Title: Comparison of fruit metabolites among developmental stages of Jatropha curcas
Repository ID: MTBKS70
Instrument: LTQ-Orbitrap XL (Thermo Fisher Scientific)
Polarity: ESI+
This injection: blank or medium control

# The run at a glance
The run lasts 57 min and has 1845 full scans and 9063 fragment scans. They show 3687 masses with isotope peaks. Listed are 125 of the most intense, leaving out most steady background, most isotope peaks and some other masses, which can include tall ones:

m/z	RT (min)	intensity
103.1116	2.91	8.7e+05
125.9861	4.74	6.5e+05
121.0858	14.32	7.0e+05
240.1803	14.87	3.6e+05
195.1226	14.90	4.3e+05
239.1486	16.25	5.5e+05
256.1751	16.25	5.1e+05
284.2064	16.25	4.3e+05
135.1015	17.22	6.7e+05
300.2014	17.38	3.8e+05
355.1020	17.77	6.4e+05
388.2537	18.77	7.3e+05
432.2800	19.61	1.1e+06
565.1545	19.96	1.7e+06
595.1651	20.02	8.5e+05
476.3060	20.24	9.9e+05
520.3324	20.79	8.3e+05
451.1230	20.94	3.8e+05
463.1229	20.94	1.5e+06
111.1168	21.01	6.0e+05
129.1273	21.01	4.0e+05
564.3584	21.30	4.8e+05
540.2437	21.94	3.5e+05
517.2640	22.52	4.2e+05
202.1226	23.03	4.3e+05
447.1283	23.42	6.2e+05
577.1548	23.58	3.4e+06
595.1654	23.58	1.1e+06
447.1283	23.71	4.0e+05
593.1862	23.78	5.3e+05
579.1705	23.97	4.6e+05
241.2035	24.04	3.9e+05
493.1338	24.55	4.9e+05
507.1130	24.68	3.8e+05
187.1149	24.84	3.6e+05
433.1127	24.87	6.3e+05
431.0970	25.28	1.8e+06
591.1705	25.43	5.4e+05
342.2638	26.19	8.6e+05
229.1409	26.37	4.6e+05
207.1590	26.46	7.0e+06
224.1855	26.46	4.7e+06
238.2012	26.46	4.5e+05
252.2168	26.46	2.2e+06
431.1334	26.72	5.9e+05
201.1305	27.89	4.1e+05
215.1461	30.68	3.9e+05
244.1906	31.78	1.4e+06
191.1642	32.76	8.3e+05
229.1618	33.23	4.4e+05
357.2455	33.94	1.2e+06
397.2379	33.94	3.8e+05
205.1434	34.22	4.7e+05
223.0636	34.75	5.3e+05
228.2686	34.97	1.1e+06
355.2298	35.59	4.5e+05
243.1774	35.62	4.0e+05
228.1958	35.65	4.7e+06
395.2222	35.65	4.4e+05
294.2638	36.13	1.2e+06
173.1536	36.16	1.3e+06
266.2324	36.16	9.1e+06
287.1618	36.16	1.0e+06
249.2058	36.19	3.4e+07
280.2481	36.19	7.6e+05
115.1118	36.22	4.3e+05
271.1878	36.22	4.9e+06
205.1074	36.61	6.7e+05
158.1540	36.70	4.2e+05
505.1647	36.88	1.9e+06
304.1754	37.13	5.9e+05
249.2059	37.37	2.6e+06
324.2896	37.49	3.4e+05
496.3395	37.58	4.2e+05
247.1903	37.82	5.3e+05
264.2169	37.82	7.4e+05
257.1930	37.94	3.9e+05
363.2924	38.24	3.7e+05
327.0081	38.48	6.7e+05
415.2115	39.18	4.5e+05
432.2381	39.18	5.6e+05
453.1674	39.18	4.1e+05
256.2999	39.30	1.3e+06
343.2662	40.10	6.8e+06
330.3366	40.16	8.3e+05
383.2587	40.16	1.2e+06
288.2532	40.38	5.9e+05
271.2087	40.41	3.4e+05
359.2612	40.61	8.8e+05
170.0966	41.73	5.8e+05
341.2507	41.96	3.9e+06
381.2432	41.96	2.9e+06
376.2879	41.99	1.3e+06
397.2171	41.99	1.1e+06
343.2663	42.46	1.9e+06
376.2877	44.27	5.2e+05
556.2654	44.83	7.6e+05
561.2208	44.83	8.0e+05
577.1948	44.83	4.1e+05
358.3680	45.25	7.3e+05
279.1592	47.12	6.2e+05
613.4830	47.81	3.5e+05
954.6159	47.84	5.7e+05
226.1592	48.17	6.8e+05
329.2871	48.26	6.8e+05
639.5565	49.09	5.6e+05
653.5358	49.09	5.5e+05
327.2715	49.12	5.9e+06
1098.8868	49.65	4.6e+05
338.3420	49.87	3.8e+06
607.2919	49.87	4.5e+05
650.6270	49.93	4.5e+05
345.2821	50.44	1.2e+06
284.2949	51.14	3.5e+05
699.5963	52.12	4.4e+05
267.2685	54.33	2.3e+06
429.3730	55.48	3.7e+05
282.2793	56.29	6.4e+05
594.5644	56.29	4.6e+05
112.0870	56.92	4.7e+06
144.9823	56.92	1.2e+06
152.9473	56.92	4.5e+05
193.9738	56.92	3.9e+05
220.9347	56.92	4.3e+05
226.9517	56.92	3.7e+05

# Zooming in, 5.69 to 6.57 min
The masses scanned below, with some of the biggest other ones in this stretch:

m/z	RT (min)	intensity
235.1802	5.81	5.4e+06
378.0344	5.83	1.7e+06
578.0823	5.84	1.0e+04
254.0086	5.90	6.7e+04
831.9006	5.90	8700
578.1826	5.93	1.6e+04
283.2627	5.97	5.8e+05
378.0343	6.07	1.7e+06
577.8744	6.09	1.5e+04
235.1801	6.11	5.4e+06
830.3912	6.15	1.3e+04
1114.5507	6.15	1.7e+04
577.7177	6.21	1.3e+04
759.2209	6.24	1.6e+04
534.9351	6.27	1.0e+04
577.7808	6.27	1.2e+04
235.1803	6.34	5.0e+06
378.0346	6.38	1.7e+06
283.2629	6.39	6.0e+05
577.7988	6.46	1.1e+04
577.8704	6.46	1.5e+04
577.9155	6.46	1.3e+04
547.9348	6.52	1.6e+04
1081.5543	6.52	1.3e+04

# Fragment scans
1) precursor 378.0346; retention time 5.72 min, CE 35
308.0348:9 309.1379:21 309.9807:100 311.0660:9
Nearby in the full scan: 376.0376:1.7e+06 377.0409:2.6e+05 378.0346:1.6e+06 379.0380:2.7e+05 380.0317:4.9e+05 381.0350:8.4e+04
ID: Reads as inorganic or metal-containing ion. This scan alone may not settle the call.

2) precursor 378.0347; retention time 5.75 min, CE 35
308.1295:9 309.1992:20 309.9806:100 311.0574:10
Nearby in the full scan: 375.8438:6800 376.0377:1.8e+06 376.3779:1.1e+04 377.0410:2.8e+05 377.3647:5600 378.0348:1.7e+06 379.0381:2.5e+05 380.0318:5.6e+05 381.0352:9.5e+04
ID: Reads as inorganic or metal-containing ion. This scan alone may not settle the call.

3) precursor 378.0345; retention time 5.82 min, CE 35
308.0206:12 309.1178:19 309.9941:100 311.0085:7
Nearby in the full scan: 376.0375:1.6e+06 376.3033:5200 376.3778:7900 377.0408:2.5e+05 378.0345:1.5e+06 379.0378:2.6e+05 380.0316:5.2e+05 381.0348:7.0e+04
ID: Reads as inorganic or metal-containing ion. This scan alone may not settle the call.

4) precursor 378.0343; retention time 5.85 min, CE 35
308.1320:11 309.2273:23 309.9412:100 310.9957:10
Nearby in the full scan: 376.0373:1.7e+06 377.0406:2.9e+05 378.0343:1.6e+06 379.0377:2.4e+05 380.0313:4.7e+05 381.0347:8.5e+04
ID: Reads as inorganic or metal-containing ion. This scan alone may not settle the call.

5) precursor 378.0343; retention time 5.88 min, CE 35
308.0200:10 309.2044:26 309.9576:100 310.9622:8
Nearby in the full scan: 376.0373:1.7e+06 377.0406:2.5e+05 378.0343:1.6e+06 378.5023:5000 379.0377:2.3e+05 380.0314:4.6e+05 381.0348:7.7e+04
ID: Reads as inorganic or metal-containing ion.

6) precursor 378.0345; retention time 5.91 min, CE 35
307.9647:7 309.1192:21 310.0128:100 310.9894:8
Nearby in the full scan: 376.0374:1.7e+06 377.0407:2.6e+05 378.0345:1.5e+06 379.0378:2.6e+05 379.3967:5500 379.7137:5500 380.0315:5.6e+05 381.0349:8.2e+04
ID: Reads as inorganic or metal-containing ion. This scan alone may not settle the call.

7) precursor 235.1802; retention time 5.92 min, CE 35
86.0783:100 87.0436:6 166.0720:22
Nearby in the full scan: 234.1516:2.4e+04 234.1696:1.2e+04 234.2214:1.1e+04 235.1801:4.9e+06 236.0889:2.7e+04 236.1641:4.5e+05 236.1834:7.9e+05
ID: Best ion formula, uncertain: C14H23N2O+. Some main peaks are unassigned, so the spectrum may be mixed.

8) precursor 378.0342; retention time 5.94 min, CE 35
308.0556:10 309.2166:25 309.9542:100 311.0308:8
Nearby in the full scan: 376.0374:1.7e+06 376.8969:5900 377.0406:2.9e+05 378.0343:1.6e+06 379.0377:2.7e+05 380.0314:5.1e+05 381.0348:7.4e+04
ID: Reads as inorganic or metal-containing ion.

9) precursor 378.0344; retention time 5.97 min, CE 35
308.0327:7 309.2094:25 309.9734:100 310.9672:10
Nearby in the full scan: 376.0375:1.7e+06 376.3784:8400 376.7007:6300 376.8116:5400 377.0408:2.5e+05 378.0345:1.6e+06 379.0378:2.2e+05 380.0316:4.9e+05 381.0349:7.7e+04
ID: Reads as inorganic or metal-containing ion.

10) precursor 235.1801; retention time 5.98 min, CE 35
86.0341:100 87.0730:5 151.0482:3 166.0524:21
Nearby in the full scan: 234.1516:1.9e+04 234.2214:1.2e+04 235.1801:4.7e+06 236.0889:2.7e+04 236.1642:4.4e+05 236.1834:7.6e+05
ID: Best ion formula, uncertain: C14H23N2O+. Some main peaks are unassigned, so the spectrum may be mixed.

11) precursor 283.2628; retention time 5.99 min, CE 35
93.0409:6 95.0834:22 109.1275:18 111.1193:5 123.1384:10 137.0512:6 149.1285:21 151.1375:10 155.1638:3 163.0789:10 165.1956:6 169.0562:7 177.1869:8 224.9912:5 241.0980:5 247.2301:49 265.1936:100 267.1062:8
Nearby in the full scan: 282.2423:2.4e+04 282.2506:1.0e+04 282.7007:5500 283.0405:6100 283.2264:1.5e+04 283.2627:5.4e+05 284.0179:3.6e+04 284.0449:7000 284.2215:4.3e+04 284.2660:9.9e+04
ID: Best ion formula, uncertain: C18H35O2+. This spectrum alone may not be enough to confirm it. Some main peaks are unassigned, so the spectrum may be mixed.

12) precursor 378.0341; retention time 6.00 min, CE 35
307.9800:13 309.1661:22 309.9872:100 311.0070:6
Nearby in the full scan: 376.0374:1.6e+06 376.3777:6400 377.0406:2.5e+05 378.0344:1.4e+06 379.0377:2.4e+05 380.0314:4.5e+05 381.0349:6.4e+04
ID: Reads as inorganic or metal-containing ion. This scan alone may not settle the call.

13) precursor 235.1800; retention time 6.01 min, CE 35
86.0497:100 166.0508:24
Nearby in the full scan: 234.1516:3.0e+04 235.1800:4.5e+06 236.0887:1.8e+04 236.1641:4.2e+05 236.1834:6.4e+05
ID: Best ion formula, uncertain: C14H23N2O+. Some main peaks are unassigned, so the spectrum may be mixed.

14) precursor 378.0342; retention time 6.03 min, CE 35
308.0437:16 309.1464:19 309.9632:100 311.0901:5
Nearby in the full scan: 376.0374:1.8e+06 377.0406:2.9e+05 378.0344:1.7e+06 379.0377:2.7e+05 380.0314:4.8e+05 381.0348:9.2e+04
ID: Reads as inorganic or metal-containing ion. This scan alone may not settle the call.

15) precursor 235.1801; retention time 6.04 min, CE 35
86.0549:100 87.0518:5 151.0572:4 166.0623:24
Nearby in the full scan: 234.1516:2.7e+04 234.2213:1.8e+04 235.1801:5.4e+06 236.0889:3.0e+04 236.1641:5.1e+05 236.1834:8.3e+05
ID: Best ion formula, uncertain: C14H23N2O+. Some main peaks are unassigned, so the spectrum may be mixed.

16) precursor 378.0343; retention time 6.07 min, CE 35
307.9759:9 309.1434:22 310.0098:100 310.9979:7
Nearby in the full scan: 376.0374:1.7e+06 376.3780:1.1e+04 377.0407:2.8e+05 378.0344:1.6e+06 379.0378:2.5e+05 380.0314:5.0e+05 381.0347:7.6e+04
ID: Reads as inorganic or metal-containing ion. This scan alone may not settle the call.

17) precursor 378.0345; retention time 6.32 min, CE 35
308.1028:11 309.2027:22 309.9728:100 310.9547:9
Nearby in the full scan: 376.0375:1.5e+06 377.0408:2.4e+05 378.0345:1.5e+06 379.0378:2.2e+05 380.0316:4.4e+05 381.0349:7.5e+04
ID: Reads as inorganic or metal-containing ion.

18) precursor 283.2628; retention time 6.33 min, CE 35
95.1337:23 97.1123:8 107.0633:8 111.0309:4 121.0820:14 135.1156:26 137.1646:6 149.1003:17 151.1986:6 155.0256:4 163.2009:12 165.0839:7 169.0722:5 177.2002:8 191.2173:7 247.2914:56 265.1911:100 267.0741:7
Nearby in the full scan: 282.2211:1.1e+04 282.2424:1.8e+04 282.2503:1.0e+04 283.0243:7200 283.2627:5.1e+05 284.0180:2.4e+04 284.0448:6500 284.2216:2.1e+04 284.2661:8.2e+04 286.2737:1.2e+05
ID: Best ion formula, uncertain: C18H35O2+. This spectrum alone may not be enough to confirm it. Some main peaks are unassigned, so the spectrum may be mixed.

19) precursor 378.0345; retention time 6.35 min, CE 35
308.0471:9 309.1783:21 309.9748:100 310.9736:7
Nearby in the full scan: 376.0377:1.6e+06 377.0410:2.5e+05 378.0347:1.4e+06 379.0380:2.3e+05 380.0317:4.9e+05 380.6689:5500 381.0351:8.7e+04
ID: Reads as inorganic or metal-containing ion.

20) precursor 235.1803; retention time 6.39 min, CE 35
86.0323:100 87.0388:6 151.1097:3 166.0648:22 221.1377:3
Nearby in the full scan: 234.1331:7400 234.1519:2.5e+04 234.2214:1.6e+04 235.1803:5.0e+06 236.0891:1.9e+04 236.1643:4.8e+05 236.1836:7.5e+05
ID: Best ion formula, uncertain: C14H23N2O+. Some main peaks are unassigned, so the spectrum may be mixed.

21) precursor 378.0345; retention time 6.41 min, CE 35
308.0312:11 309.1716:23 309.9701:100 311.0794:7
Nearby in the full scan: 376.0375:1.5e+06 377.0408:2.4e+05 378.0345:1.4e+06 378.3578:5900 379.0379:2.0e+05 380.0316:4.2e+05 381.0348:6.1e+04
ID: Reads as inorganic or metal-containing ion. This scan alone may not settle the call.

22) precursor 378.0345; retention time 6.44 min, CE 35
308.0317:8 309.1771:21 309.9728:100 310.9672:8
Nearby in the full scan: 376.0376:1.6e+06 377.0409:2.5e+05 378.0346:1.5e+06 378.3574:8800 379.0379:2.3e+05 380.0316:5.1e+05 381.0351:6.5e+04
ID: Reads as inorganic or metal-containing ion.

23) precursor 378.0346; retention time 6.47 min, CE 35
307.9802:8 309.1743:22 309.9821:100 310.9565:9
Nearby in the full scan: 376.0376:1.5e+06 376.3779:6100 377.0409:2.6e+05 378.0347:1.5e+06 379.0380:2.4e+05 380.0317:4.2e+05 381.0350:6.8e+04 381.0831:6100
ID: Reads as inorganic or metal-containing ion.

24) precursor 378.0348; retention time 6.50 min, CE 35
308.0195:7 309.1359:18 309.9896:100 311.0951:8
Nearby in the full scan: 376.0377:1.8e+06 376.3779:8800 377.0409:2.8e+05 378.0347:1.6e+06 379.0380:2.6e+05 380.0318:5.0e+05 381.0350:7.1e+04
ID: Reads as inorganic or metal-containing ion. This scan alone may not settle the call.

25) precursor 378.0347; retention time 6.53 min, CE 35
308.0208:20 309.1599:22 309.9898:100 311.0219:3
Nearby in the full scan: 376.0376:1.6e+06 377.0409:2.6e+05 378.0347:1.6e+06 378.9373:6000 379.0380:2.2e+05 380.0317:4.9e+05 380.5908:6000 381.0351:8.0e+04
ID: Reads as inorganic or metal-containing ion. This scan alone may not settle the call.

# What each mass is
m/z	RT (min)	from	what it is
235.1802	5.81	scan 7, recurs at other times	tentatively C14H23N2O+ (the spectrum may be mixed) (perhaps background, or a peak's tail)
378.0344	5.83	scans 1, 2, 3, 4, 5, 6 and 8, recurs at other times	probably an inorganic or metal-containing ion (perhaps background, or a peak's tail)
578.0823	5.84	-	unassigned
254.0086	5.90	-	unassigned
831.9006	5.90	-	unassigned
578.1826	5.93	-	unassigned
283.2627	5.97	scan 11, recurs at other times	tentatively C18H35O2+ (the spectrum may be mixed) (perhaps background, or a peak's tail)
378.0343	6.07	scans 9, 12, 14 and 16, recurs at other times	probably an inorganic or metal-containing ion (perhaps background, or a peak's tail)
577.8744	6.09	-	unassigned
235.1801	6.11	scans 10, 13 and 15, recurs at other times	tentatively C14H23N2O+ (the spectrum may be mixed) (perhaps background, or a peak's tail)
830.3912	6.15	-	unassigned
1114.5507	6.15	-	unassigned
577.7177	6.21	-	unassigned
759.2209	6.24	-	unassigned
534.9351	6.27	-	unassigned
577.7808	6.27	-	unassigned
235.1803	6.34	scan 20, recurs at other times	tentatively C14H23N2O+ (the spectrum may be mixed) (perhaps background, or a peak's tail)
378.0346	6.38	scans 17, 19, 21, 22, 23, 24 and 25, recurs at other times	probably an inorganic or metal-containing ion (perhaps background, or a peak's tail)
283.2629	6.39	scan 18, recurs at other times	tentatively C18H35O2+ (the spectrum may be mixed) (perhaps background, or a peak's tail)
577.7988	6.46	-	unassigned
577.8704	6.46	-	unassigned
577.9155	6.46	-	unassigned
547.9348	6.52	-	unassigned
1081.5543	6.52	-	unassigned